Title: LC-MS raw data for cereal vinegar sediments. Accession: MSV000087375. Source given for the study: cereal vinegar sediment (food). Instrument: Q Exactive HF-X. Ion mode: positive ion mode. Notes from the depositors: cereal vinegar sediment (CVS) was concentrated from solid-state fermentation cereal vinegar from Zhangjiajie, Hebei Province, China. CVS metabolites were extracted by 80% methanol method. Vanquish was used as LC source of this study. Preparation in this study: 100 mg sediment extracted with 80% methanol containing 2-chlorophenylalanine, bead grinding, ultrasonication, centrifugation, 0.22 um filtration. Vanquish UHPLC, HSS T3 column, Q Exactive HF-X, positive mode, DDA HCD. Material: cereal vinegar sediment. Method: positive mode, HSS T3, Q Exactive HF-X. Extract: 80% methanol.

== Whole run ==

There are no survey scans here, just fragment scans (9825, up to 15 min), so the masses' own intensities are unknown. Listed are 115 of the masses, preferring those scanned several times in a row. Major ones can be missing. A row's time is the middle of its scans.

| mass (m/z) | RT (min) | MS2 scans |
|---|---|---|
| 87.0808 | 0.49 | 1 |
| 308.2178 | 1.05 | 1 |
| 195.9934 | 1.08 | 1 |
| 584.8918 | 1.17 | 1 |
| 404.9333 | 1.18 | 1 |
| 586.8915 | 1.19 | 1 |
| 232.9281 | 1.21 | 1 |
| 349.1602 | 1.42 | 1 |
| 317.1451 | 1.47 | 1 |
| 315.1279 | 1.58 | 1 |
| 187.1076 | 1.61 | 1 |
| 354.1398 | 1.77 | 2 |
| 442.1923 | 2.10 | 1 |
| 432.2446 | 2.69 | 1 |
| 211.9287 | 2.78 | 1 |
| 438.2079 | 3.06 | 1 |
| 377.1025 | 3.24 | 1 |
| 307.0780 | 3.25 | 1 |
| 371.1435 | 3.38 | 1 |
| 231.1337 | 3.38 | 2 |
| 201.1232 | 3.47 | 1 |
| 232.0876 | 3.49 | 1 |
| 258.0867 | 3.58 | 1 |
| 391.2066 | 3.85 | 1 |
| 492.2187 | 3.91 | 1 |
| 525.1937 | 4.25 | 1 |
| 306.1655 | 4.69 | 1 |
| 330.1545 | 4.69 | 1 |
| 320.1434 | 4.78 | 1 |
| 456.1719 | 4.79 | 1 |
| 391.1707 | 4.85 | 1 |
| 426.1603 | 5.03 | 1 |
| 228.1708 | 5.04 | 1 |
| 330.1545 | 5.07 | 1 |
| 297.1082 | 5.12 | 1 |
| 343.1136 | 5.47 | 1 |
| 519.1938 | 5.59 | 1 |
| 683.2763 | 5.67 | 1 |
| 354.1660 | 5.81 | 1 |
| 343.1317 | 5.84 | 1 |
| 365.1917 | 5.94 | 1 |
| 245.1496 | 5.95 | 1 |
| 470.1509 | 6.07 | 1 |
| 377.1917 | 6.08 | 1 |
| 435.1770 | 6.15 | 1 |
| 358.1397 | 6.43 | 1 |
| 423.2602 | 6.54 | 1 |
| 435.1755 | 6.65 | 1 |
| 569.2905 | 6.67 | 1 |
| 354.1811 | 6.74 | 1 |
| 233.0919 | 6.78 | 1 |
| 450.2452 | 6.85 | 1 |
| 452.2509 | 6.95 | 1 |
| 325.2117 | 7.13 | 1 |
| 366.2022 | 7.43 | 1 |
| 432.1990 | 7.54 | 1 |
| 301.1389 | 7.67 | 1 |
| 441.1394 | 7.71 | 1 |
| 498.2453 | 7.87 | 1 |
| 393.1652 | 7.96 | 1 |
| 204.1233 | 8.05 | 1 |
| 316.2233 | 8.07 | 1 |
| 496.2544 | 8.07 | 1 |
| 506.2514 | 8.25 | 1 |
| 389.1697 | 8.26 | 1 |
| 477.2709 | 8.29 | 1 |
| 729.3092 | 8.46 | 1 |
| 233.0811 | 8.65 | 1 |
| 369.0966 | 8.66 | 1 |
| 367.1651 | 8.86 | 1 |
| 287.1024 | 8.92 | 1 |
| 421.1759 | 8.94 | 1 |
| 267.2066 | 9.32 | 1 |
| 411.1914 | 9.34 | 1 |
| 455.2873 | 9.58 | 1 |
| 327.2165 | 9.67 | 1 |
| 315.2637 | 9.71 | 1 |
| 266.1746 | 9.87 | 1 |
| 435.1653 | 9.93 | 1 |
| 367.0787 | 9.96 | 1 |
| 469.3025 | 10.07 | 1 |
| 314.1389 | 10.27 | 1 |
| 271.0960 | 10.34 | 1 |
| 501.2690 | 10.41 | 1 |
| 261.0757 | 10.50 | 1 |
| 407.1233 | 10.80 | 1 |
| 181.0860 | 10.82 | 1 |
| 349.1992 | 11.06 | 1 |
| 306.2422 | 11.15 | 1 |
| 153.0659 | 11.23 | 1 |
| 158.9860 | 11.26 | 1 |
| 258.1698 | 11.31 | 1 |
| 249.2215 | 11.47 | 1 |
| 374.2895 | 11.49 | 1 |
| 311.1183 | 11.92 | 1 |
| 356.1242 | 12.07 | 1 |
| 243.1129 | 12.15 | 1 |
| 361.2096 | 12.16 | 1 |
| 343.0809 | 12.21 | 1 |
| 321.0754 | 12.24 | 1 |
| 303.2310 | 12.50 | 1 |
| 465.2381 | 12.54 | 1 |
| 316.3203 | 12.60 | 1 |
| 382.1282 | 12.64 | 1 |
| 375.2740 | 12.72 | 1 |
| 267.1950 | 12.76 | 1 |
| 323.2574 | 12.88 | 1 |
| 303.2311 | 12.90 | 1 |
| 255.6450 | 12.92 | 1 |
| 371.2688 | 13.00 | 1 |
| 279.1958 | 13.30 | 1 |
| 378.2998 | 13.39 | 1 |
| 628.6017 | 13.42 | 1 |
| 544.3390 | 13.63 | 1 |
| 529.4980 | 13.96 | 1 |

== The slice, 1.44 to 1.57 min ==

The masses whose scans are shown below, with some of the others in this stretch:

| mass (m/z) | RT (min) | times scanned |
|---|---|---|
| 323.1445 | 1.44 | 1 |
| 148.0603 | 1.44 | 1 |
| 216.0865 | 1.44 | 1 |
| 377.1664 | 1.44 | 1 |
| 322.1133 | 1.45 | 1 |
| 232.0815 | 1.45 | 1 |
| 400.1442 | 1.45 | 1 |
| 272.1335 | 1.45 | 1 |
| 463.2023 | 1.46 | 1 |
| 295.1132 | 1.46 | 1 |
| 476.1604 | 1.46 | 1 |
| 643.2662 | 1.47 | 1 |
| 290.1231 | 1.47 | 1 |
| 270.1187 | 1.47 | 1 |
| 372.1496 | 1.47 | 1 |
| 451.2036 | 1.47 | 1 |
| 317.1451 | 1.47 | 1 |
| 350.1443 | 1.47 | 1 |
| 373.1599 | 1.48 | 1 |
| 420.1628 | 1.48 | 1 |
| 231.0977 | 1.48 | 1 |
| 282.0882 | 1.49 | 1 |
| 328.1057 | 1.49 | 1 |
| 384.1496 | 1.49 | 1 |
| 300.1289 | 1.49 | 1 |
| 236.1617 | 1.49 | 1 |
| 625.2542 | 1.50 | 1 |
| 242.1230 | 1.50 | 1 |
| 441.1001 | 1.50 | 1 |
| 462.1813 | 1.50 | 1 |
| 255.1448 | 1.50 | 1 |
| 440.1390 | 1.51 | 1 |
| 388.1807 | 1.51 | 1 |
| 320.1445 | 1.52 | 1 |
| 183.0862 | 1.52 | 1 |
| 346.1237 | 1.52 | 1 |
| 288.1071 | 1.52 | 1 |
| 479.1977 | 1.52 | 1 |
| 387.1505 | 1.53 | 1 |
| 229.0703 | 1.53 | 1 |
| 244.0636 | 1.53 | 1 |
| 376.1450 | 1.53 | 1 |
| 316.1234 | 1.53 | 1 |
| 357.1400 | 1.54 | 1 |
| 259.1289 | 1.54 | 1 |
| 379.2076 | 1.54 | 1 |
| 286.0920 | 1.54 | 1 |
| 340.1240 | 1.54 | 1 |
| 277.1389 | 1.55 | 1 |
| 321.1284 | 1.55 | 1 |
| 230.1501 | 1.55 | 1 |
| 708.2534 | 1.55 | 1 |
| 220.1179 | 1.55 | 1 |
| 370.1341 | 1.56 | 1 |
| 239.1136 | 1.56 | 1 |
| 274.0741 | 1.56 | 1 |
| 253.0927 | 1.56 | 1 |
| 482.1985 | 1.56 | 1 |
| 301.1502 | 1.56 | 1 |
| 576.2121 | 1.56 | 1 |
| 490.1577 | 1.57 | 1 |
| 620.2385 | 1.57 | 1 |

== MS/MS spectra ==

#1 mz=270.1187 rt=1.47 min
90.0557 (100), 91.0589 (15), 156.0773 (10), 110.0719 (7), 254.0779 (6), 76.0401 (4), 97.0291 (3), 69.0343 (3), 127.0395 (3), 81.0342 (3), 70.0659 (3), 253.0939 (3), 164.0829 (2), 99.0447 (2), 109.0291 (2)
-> Ion formula probably C9H20NO8+. Another ion of the same compound would help confirm this. Estimated probability 0.69.
Peaks:
- m/z 76.0401 C2H6NO2+ (loss of C7H14O6)
- m/z 90.0557 C3H8NO2+ (loss of C6H12O6)

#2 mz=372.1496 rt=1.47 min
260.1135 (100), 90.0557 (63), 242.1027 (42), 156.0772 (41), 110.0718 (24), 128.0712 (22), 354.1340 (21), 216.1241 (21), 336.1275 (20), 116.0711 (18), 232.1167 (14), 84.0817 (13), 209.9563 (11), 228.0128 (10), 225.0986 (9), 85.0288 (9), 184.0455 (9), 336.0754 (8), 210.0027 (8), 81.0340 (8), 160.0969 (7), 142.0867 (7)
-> Fragments with one fitting formula: 156.0772 C6H10N3O2+, 142.0867 C7H12NO2+, 128.0712 C6H10NO2+, 116.0711 C5H10NO2+, 110.0718 C5H8N3+, 90.0557 C3H8NO2+, 85.0288 C4H5O2+, 84.0817 C5H10N+, 81.0340 C5H5O+. Possible markers: 110.0718 (histidine immonium). No confident formula. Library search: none.

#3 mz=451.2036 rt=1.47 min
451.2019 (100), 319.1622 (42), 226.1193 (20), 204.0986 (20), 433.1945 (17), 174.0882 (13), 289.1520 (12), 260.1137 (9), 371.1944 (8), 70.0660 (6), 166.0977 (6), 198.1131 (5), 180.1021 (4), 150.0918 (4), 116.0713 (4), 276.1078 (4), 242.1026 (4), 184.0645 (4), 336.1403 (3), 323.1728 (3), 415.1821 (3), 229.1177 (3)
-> Mass differences fit H2O to 433.1945, C5H8O4 to 319.1622, C6H10O5 to 289.1520. Ranked ion formulas (unconfirmed): C17H31N4O10+, score 0.71. If right, neutral C17H30N4O10, [M+H]+. Assuming C17H31N4O10+: peaks explained: 433.1945 C17H29N4O9+, 371.1944 C16H27N4O6+, 336.1403 C12H22N3O8+, 319.1622 C12H23N4O6+, 289.1520 C11H21N4O5+, 260.1137 C11H18NO6+, 242.1026 C11H16NO5+, 226.1193 C10H16N3O3+, 204.0986 C7H14N3O4+, 198.1131 C10H16NO3+, 180.1021 C10H14NO2+, 174.0882 C6H12N3O3+, 166.0977 C8H12N3O+, 150.0918 C9H12NO+, 116.0713 C5H10NO2+, 70.0660 C4H8N+. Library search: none.

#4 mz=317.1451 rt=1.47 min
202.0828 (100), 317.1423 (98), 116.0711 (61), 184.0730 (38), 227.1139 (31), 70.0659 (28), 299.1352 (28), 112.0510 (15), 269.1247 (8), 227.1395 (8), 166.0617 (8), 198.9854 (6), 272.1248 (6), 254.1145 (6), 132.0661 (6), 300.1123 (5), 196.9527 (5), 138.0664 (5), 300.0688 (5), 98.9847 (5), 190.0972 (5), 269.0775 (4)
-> Mass differences fit H2O to 299.1352. Fragments with one fitting formula: 138.0664 C6H8N3O+, 132.0661 C5H10NO3+, 116.0711 C5H10NO2+, 112.0510 C4H6N3O+, 70.0659 C4H8N+. Possible markers: 70.0659 (proline immonium). No confident formula. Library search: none.

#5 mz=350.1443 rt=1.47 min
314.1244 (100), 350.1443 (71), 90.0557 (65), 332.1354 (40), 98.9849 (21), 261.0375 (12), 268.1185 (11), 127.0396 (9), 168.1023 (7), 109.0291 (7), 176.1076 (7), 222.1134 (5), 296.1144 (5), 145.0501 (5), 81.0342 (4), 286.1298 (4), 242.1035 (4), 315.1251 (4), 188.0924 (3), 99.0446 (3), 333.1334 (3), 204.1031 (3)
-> Ion formula probably C14H24NO9+. Estimated probability 0.72.
Peaks:
- m/z 81.0342 C5H5O+
- m/z 90.0557 C3H8NO2+
- m/z 109.0291 C6H5O2+
- m/z 127.0396 C6H7O3+
- m/z 145.0501 C6H9O4+
- m/z 168.1023 C9H14NO2+ (loss of C5H10O7)
- m/z 176.1076 C11H14NO+
- m/z 222.1134 C12H16NO3+
- m/z 268.1185 C13H18NO5+
- m/z 286.1298 C13H20NO6+ (loss of CH2O2 + H2O)
- m/z 296.1144 C14H18NO6+ (loss of 3 H2O)
- m/z 314.1244 C14H20NO7+ (loss of 2 H2O)
- m/z 332.1354 C14H22NO8+ (loss of H2O)
- m/z 350.1443 precursor

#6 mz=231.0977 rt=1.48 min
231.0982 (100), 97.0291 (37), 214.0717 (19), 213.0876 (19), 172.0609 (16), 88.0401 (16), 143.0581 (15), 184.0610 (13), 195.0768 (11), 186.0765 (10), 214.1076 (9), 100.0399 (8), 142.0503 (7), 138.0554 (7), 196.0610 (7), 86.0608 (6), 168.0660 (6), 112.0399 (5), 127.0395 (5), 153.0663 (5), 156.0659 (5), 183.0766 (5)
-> Composition C9H15N2O5+; not identified further. Estimated probability 0.99.
Peaks:
- m/z 86.0608 C4H8NO+ (loss of C5H7NO4)
- m/z 88.0401 C3H6NO2+ (loss of C6H9NO3)
- m/z 97.0291 C5H5O2+ (loss of C4H10N2O3)
- m/z 100.0399 C4H6NO2+ (loss of C5H9NO3)
- m/z 112.0399 C5H6NO2+ (loss of C4H9NO3)
- m/z 127.0395 C6H7O3+ (loss of C3H8N2O2)
- m/z 138.0554 C7H8NO2+ (loss of C2H7NO3)
- m/z 142.0503 C6H8NO3+ (loss of C3H7NO2)
- m/z 153.0663 C7H9N2O2+ (loss of C2H6O3)
- m/z 156.0659 C7H10NO3+ (loss of C2H5NO2)
- m/z 168.0660 C8H10NO3+ (loss of CH5NO2)
- m/z 172.0609 C7H10NO4+ (loss of C2H5NO)
- m/z 183.0766 C8H11N2O3+ (loss of CH4O2)
- m/z 184.0610 C8H10NO4+ (loss of CH5NO)
- m/z 186.0765 C8H12NO4+ (loss of CH3NO)
- m/z 195.0768 C9H11N2O3+ (loss of 2 H2O)
- m/z 196.0610 C9H10NO4+ (loss of H2O + NH3)
- m/z 213.0876 C9H13N2O4+ (loss of H2O)
- m/z 214.0717 C9H12NO5+ (loss of NH3)
- m/z 231.0982 precursor

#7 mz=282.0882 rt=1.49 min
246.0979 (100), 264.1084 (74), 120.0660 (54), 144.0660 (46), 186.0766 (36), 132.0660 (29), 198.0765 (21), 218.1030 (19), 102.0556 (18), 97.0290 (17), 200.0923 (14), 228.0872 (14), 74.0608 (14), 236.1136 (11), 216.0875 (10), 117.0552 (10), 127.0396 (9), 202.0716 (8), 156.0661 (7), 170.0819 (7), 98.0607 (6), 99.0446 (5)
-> Fragments with one fitting formula: 170.0819 C8H12NO3+, 156.0661 C7H10NO3+, 144.0660 C6H10NO3+, 127.0396 C6H7O3+, 117.0552 C5H9O3+, 102.0556 C4H8NO2+, 99.0446 C5H7O2+, 98.0607 C5H8NO+, 97.0290 C5H5O2+, 74.0608 C3H8NO+. No confident formula. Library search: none.

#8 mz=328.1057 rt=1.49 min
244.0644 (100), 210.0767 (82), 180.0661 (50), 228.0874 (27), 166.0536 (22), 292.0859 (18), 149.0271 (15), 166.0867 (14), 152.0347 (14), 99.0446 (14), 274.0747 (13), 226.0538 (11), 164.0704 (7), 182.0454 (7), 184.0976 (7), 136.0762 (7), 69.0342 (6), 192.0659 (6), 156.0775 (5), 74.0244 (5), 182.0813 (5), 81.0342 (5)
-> Ion C11H22NO8S+, likely [M+H]+ of C11H21NO8S; structure open. Estimated probability 0.92. Class: Carboxylic acids and derivatives.
Ranked candidates for C11H21NO8S [M+H]+:
- CS(=O)CCC(NCC(=O)C(O)C(O)C(O)CO)C(=O)O (in silico): 0.13
- none of these: 0.87
Peaks:
- m/z 69.0342 C4H5O+
- m/z 74.0244 C2H4NO2+
- m/z 81.0342 C5H5O+
- m/z 99.0446 C5H7O2+
- m/z 136.0762 C8H10NO+
- m/z 149.0271 C5H9O3S+ (loss of C6H13NO5)
- m/z 152.0347 C7H6NO3+
- m/z 164.0704 C9H10NO2+
- m/z 166.0536 C5H12NO3S+ (loss of C6H10O5)
- m/z 166.0867 C9H12NO2+
- m/z 180.0661 C9H10NO3+
- m/z 182.0454 C8H8NO4+
- m/z 182.0813 C9H12NO3+
- m/z 184.0976 C9H14NO3+
- m/z 192.0659 C10H10NO3+
- m/z 210.0767 C10H12NO4+
- m/z 226.0538 C10H12NO3S+
- m/z 228.0874 C10H14NO5+
- m/z 244.0644 C10H14NO4S+
- m/z 274.0747 C11H16NO5S+ (loss of 3 H2O)
- m/z 292.0859 C11H18NO6S+ (loss of 2 H2O)

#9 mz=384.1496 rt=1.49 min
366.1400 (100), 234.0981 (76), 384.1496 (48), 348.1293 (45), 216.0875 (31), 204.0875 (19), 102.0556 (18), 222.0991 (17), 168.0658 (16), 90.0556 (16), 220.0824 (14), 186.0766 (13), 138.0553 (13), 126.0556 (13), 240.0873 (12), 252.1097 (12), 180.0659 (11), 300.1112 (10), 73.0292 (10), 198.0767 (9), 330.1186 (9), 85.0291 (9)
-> Ion C14H26NO11+, likely [M+H]+ of C14H25NO11; structure open. Estimated probability 0.94.
Peaks:
- m/z 73.0292 C3H5O2+
- m/z 85.0291 C4H5O2+
- m/z 90.0556 C3H8NO2+
- m/z 102.0556 C4H8NO2+
- m/z 126.0556 C6H8NO2+
- m/z 138.0553 C7H8NO2+
- m/z 168.0658 C8H10NO3+
- m/z 180.0659 C9H10NO3+
- m/z 186.0766 C8H12NO4+ (loss of C6H14O7)
- m/z 198.0767 C9H12NO4+
- m/z 204.0875 C8H14NO5+ (loss of C6H12O6)
- m/z 216.0875 C9H14NO5+ (loss of C5H12O6)
- m/z 220.0824 C8H14NO6+ (loss of C6H12O5)
- m/z 222.0991 C8H16NO6+ (loss of C6H10O5)
- m/z 234.0981 C9H16NO6+ (loss of C5H10O5)
- m/z 240.0873 C11H14NO5+
- m/z 252.1097 C9H18NO7+ (loss of C5H8O4)
- m/z 330.1186 C14H20NO8+ (loss of 3 H2O)
- m/z 348.1293 C14H22NO9+ (loss of 2 H2O)
- m/z 366.1400 C14H24NO10+ (loss of H2O)
- m/z 384.1496 precursor

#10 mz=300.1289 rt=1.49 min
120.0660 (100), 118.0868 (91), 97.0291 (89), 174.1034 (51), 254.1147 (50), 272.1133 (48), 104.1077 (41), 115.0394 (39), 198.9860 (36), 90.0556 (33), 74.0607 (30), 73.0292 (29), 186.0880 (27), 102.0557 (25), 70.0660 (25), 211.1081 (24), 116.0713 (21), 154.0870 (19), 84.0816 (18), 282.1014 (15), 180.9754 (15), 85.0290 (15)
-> Ion formula probably C10H22NO9+. Another ion of the same compound would help confirm this. Estimated probability 0.86.
Peaks:
- m/z 70.0660 C4H8N+
- m/z 73.0292 C3H5O2+
- m/z 74.0607 C3H8NO+
- m/z 84.0816 C5H10N+
- m/z 85.0290 C4H5O2+
- m/z 90.0556 C3H8NO2+
- m/z 97.0291 C5H5O2+
- m/z 102.0557 C4H8NO2+ (loss of C6H14O7)
- m/z 104.1077 C5H14NO+ (loss of C5H8O8)
- m/z 115.0394 C5H7O3+
- m/z 116.0713 C5H10NO2+ (loss of C5H12O7)
- m/z 118.0868 C5H12NO2+ (loss of C5H10O7)
- m/z 120.0660 C4H10NO3+ (loss of C6H12O6)
- m/z 154.0870 C8H12NO2+

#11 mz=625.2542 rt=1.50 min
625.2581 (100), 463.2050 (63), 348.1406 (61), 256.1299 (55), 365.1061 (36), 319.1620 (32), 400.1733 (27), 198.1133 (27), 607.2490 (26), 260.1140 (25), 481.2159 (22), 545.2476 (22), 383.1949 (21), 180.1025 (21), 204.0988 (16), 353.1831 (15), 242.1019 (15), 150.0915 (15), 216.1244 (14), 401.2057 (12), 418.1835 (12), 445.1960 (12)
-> Mass differences fit C6H10O5 to 463.2050. No confident formula. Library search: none.

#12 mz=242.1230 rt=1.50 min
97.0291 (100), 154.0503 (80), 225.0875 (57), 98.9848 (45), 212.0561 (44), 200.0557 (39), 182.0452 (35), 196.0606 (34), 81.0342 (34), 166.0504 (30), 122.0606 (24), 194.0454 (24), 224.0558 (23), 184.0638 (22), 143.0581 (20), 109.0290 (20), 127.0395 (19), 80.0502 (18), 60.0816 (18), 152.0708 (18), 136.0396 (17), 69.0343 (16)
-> Ion formula probably C8H20NO7+. Another ion of the same compound would help confirm this. Estimated probability 0.63.
Peaks:
- m/z 60.0816 C3H10N+ (loss of C5H10O7)
- m/z 69.0343 C4H5O+
- m/z 80.0502 C5H6N+
- m/z 81.0342 C5H5O+
- m/z 97.0291 C5H5O2+
- m/z 109.0290 C6H5O2+
- m/z 122.0606 C7H8NO+
- m/z 127.0395 C6H7O3+
- m/z 152.0708 C8H10NO2+
- m/z 154.0503 C7H8NO3+

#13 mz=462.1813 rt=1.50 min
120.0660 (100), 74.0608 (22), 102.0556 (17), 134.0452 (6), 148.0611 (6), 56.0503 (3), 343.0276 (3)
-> Composition C16H32NO14+; not identified further. Another ion of the same compound would help confirm this. Estimated probability 0.91.
Peaks:
- m/z 74.0608 C3H8NO+
- m/z 102.0556 C4H8NO2+
- m/z 120.0660 C4H10NO3+
- m/z 134.0452 C4H8NO4+
- m/z 148.0611 C5H10NO4+

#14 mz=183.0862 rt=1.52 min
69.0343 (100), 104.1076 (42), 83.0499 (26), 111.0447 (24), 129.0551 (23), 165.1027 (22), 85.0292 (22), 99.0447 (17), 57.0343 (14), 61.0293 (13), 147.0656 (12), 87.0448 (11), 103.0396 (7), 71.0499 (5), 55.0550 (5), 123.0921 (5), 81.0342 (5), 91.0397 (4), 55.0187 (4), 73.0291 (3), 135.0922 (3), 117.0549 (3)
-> Level 3: C6H14O6 | [M+H]+ | Mannitol or isomer | OCC(O)C(O)C(O)C(O)CO.
Peaks:
- m/z 55.0187 C3H3O+
- m/z 55.0550 C4H7+
- m/z 57.0343 C3H5O+
- m/z 61.0293 C2H5O2+ (loss of C4H10O4)
- m/z 69.0343 C4H5O+
- m/z 71.0499 C4H7O+
- m/z 73.0291 C3H5O2+
- m/z 81.0342 C5H5O+
- m/z 83.0499 C5H7O+
- m/z 85.0292 C4H5O2+
- m/z 87.0448 C4H7O2+
- m/z 91.0397 C3H7O3+ (loss of C3H8O3)
- m/z 99.0447 C5H7O2+
- m/z 103.0396 C4H7O3+
- m/z 111.0447 C6H7O2+
- m/z 117.0549 C5H9O3+
- m/z 129.0551 C6H9O3+ (loss of 3 H2O)
- m/z 147.0656 C6H11O4+ (loss of 2 H2O)

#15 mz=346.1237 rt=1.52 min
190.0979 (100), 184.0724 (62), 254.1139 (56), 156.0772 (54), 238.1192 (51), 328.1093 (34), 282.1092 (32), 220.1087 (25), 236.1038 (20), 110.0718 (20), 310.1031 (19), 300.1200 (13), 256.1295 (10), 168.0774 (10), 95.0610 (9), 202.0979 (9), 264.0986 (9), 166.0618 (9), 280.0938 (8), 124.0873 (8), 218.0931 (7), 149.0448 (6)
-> Mass differences fit 2 H2O to 310.1031, CH2O2 to 300.1200, CH2O2 + H2O to 282.1092, C6H10O5 to 184.0724. Ranked ion formulas (unconfirmed): C13H20N3O8+, score 0.63. If right, neutral C13H19N3O8, [M+H]+. Assuming C13H20N3O8+: peaks explained: 300.1200 C12H18N3O6+, 282.1092 C12H16N3O5+, 280.0938 C12H14N3O5+, 264.0986 C12H14N3O4+, 256.1295 C11H18N3O4+, 254.1139 C11H16N3O4+, 238.1192 C11H16N3O3+, 236.1038 C11H14N3O3+, 220.1087 C11H14N3O2+, 218.0931 C11H12N3O2+, 202.0979 C11H12N3O+, 190.0979 C10H12N3O+, 168.0774 C7H10N3O2+, 166.0618 C7H8N3O2+, 156.0772 C6H10N3O2+, 149.0448 C5H9O5+, 124.0873 C6H10N3+, 110.0718 C5H8N3+, 95.0610 C5H7N2+. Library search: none.

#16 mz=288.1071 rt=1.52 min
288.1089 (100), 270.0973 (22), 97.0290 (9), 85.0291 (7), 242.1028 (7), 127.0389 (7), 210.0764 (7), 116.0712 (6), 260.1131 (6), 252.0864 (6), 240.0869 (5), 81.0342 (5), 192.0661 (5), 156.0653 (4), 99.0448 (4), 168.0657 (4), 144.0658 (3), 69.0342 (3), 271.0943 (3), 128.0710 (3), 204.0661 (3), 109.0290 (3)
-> Ion formula probably C12H18NO7+. Estimated probability 0.85.
Peaks:
- m/z 69.0342 C4H5O+
- m/z 81.0342 C5H5O+
- m/z 85.0291 C4H5O2+
- m/z 97.0290 C5H5O2+ (loss of C7H13NO5)
- m/z 99.0448 C5H7O2+ (loss of C7H11NO5)
- m/z 109.0290 C6H5O2+ (loss of C6H13NO5)
- m/z 116.0712 C5H10NO2+ (loss of C7H8O5)
- m/z 127.0389 C6H7O3+ (loss of C6H11NO4)
- m/z 128.0710 C6H10NO2+ (loss of C6H8O5)
- m/z 144.0658 C6H10NO3+ (loss of C6H8O4)
- m/z 156.0653 C7H10NO3+ (loss of C5H8O4)
- m/z 168.0657 C8H10NO3+ (loss of C4H8O4)
- m/z 192.0661 C10H10NO3+
- m/z 204.0661 C11H10NO3+
- m/z 210.0764 C10H12NO4+ (loss of C2H6O3)
- m/z 240.0869 C11H14NO5+ (loss of CH4O2)
- m/z 242.1028 C11H16NO5+ (loss of CH2O2)
- m/z 260.1131 C11H18NO6+ (loss of CO)
- m/z 288.1089 precursor

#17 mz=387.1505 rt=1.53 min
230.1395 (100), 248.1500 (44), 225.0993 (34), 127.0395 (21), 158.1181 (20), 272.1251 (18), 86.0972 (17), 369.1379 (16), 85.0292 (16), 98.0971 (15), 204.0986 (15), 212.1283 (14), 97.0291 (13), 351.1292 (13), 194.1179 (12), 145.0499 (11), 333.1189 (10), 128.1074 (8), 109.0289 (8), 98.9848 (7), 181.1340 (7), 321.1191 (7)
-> Composition C15H23N4O8+; not identified further. Another ion of the same compound would help confirm this. Estimated probability 0.93.
Peaks:
- m/z 85.0292 C4H5O2+
- m/z 86.0972 C5H12N+
- m/z 97.0291 C5H5O2+
- m/z 98.0971 C6H12N+
- m/z 109.0289 C6H5O2+
- m/z 127.0395 C6H7O3+
- m/z 128.1074 C7H14NO+
- m/z 145.0499 C6H9O4+
- m/z 158.1181 C8H16NO2+
- m/z 181.1340 C10H17N2O+
- m/z 194.1179 C11H16NO2+ (loss of C4H7N3O6)
- m/z 204.0986 C7H14N3O4+ (loss of C8H9NO4)
- m/z 212.1283 C11H18NO3+ (loss of C4H5N3O5)
- m/z 225.0993 C9H13N4O3+ (loss of C6H10O5)
- m/z 230.1395 C11H20NO4+ (loss of C4H3N3O4)
- m/z 272.1251 C11H18N3O5+ (loss of C4H5NO3)

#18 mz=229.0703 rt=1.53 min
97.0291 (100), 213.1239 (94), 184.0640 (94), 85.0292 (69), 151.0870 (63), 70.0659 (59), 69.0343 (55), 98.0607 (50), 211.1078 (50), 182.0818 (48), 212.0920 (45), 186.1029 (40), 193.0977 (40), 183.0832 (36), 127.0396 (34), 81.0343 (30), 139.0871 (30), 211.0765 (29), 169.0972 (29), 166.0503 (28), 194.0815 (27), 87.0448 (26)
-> Mass differences fit C5H8O4 to 97.0291. Fragments with one fitting formula: 127.0396 C6H7O3+, 98.0607 C5H8NO+, 97.0291 C5H5O2+, 87.0448 C4H7O2+, 85.0292 C4H5O2+, 81.0343 C5H5O+, 70.0659 C4H8N+, 69.0343 C4H5O+. Possible markers: 70.0659 (proline immonium). No confident formula. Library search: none.

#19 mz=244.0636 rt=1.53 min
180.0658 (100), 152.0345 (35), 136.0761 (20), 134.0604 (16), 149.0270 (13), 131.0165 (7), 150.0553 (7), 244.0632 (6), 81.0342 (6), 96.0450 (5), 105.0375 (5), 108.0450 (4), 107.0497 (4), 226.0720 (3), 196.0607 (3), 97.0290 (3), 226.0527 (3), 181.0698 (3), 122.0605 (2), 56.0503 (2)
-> Composition C10H14NO4S+; not identified further. Estimated probability 0.99.
Peaks:
- m/z 81.0342 C5H5O+ (loss of C5H9NO3S)
- m/z 96.0450 C5H6NO+ (loss of C5H8O3S)
- m/z 105.0375 C4H9OS+ (loss of C6H5NO3)
- m/z 108.0450 C6H6NO+ (loss of C4H8O3S)
- m/z 131.0165 C5H7O2S+ (loss of C5H7NO2)
- m/z 134.0604 C8H8NO+ (loss of C2H6O3S)
- m/z 136.0761 C8H10NO+ (loss of C2H4O3S)
- m/z 149.0270 C5H9O3S+ (loss of C5H5NO)
- m/z 150.0553 C8H8NO2+ (loss of C2H6O2S)
- m/z 152.0345 C7H6NO3+ (loss of C3H8OS)
- m/z 180.0658 C9H10NO3+ (loss of CH4OS)
- m/z 244.0632 precursor

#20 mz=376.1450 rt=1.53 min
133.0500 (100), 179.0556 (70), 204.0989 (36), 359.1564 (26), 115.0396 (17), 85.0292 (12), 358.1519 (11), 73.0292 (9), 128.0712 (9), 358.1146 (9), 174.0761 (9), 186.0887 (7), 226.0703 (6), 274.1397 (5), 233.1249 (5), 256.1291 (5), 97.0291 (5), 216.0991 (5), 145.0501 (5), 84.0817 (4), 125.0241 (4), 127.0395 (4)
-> [M+NH4]+ of C12H22O12: Lactobionic acid, O=C(O)C(O)C(O)C(OC1OC(CO)C(O)C(O)C1O)C(O)CO, or an isomer much like it. Estimated probability 0.92.
Peaks:
- m/z 73.0292 C3H5O2+
- m/z 85.0292 C4H5O2+
- m/z 97.0291 C5H5O2+
- m/z 115.0396 C5H7O3+
- m/z 125.0241 C6H5O3+
- m/z 127.0395 C6H7O3+
- m/z 133.0500 C5H9O4+
- m/z 145.0501 C6H9O4+
- m/z 174.0761 C7H12NO4+
- m/z 179.0556 C6H11O6+ (loss of C6H15NO6)

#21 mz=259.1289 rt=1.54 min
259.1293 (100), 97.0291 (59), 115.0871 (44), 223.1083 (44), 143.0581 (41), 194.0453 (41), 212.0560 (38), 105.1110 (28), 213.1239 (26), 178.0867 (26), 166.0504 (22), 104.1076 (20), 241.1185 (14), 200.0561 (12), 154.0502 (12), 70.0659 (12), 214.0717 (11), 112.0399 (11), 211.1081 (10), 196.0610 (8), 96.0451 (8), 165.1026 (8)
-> Composition C11H19N2O5+; not identified further. Estimated probability 0.97.
Peaks:
- m/z 70.0659 C4H8N+ (loss of C7H11NO5)
- m/z 96.0451 C5H6NO+ (loss of C6H13NO4)
- m/z 97.0291 C5H5O2+ (loss of C6H14N2O3)
- m/z 104.1076 C5H14NO+ (loss of C6H5NO4)
- m/z 112.0399 C5H6NO2+ (loss of C6H13NO3)
- m/z 115.0871 C5H11N2O+ (loss of C6H8O4)
- m/z 154.0502 C7H8NO3+ (loss of C4H11NO2)
- m/z 165.1026 C9H13N2O+ (loss of C2H6O4)
- m/z 166.0504 C8H8NO3+
- m/z 178.0867 C10H12NO2+
- m/z 196.0610 C9H10NO4+
- m/z 200.0561 C8H10NO5+ (loss of C3H9N)
- m/z 211.1081 C10H15N2O3+ (loss of CH4O2)
- m/z 213.1239 C10H17N2O3+ (loss of CH2O2)
- m/z 214.0717 C9H12NO5+ (loss of C2H7N)
- m/z 223.1083 C11H15N2O3+ (loss of 2 H2O)
- m/z 241.1185 C11H17N2O4+ (loss of H2O)
- m/z 259.1293 precursor

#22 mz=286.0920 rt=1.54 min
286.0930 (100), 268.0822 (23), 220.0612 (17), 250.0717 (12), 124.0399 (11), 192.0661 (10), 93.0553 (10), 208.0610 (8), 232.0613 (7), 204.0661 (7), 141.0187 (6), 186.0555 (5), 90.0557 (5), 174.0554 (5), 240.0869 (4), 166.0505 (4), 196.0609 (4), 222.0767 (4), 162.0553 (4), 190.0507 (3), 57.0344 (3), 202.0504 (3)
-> Composition C12H16NO7+; not identified further. Estimated probability 1.00.
Peaks:
- m/z 57.0344 C3H5O+
- m/z 90.0557 C3H8NO2+ (loss of C9H8O5)
- m/z 93.0553 C3H9O3+ (loss of C9H7NO4)
- m/z 124.0399 C6H6NO2+ (loss of C6H10O5)
- m/z 141.0187 C6H5O4+ (loss of C6H11NO3)
- m/z 162.0553 C9H8NO2+ (loss of C3H8O5)
- m/z 166.0505 C8H8NO3+ (loss of C4H8O4)
- m/z 174.0554 C10H8NO2+
- m/z 186.0555 C11H8NO2+
- m/z 190.0507 C10H8NO3+
- m/z 192.0661 C10H10NO3+ (loss of C2H6O4)
- m/z 196.0609 C9H10NO4+ (loss of C3H6O3)
- m/z 202.0504 C11H8NO3+
- m/z 204.0661 C11H10NO3+
- m/z 208.0610 C10H10NO4+ (loss of C2H6O3)
- m/z 220.0612 C11H10NO4+
- m/z 222.0767 C11H12NO4+ (loss of CH2O2 + H2O)
- m/z 232.0613 C12H10NO4+ (loss of 3 H2O)
- m/z 240.0869 C11H14NO5+ (loss of CH2O2)
- m/z 250.0717 C12H12NO5+ (loss of 2 H2O)
- m/z 268.0822 C12H14NO6+ (loss of H2O)
- m/z 286.0930 precursor

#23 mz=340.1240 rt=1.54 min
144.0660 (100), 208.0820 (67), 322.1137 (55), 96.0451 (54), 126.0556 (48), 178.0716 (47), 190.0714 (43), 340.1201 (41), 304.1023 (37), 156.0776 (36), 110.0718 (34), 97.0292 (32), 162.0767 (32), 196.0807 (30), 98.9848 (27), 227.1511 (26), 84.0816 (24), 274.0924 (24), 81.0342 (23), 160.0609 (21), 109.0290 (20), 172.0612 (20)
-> Ion C12H22NO10+, likely [M+H]+ of C12H21NO10; structure open. Estimated probability 0.86.
Peaks:
- m/z 81.0342 C5H5O+
- m/z 84.0816 C5H10N+
- m/z 96.0451 C5H6NO+
- m/z 97.0292 C5H5O2+
- m/z 109.0290 C6H5O2+
- m/z 126.0556 C6H8NO2+
- m/z 144.0660 C6H10NO3+ (loss of C6H12O7)
- m/z 160.0609 C6H10NO4+ (loss of C6H12O6)
- m/z 162.0767 C6H12NO4+ (loss of C6H10O6)
- m/z 172.0612 C7H10NO4+ (loss of C5H12O6)
- m/z 178.0716 C6H12NO5+ (loss of C6H10O5)
- m/z 190.0714 C7H12NO5+ (loss of C5H10O5)
- m/z 208.0820 C7H14NO6+ (loss of C5H8O4)
- m/z 274.0924 C11H16NO7+
- m/z 322.1137 C12H20NO9+ (loss of H2O)

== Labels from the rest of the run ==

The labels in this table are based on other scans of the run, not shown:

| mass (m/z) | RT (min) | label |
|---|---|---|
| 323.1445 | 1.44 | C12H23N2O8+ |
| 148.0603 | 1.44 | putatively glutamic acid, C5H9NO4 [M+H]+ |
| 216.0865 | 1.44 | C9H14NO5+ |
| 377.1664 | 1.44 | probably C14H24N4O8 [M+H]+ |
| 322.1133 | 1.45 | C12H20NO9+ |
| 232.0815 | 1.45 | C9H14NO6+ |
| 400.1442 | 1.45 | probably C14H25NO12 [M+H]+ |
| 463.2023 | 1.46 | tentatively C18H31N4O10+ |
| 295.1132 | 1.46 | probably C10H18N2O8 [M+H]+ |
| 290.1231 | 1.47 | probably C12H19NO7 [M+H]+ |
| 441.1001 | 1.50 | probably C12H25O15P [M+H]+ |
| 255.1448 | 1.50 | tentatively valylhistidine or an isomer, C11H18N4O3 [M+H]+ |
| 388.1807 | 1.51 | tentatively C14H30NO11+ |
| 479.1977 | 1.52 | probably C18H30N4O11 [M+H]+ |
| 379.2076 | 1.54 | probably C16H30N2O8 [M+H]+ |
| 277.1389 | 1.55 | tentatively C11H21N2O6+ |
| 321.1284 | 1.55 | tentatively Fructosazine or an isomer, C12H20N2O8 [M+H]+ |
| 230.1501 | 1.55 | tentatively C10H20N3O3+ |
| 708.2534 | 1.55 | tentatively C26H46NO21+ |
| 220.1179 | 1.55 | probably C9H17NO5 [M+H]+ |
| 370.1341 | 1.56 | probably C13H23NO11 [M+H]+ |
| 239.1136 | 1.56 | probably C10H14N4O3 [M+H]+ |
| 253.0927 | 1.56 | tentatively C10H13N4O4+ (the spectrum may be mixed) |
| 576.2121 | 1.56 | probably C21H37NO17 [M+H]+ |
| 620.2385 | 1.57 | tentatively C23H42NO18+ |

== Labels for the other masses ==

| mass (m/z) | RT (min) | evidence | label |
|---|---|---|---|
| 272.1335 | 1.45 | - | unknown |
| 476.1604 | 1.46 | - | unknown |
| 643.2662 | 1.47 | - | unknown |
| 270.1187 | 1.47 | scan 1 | tentatively C9H20NO8+ |
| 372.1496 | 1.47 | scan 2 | unknown |
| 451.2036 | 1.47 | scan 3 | unknown |
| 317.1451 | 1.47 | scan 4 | unknown |
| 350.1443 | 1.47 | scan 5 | tentatively C14H24NO9+ |
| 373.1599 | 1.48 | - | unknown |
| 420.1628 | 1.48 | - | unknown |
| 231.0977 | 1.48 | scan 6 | C9H15N2O5+ |
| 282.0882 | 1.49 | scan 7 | unknown |
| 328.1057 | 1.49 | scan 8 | probably C11H21NO8S [M+H]+ |
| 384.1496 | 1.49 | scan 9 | probably C14H25NO11 [M+H]+ |
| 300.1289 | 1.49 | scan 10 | tentatively C10H22NO9+ |
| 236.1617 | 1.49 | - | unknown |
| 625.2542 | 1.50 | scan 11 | unknown |
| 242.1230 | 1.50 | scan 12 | tentatively C8H20NO7+ |
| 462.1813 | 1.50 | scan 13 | probably C16H32NO14+ |
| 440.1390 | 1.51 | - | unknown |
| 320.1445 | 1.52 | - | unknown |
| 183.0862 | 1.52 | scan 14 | tentatively Mannitol or an isomer, C6H14O6 [M+H]+ |
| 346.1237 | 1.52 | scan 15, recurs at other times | unknown (perhaps background, or a peak's tail) |
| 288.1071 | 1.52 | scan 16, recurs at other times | tentatively C12H18NO7+ (perhaps background, or a peak's tail) |
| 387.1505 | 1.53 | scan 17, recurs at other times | probably C15H23N4O8+ (perhaps background, or a peak's tail) |
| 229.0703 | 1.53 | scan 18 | unknown |
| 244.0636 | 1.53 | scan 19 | C10H14NO4S+ |
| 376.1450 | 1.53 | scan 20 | Lactobionic acid or an isomer, C12H22O12 [M+NH4]+ |
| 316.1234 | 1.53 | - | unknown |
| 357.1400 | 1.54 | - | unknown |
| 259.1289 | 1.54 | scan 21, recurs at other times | C11H19N2O5+ (perhaps background, or a peak's tail) |
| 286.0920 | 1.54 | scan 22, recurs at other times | C12H16NO7+ (perhaps background, or a peak's tail) |
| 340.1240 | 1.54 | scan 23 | probably C12H21NO10 [M+H]+ |
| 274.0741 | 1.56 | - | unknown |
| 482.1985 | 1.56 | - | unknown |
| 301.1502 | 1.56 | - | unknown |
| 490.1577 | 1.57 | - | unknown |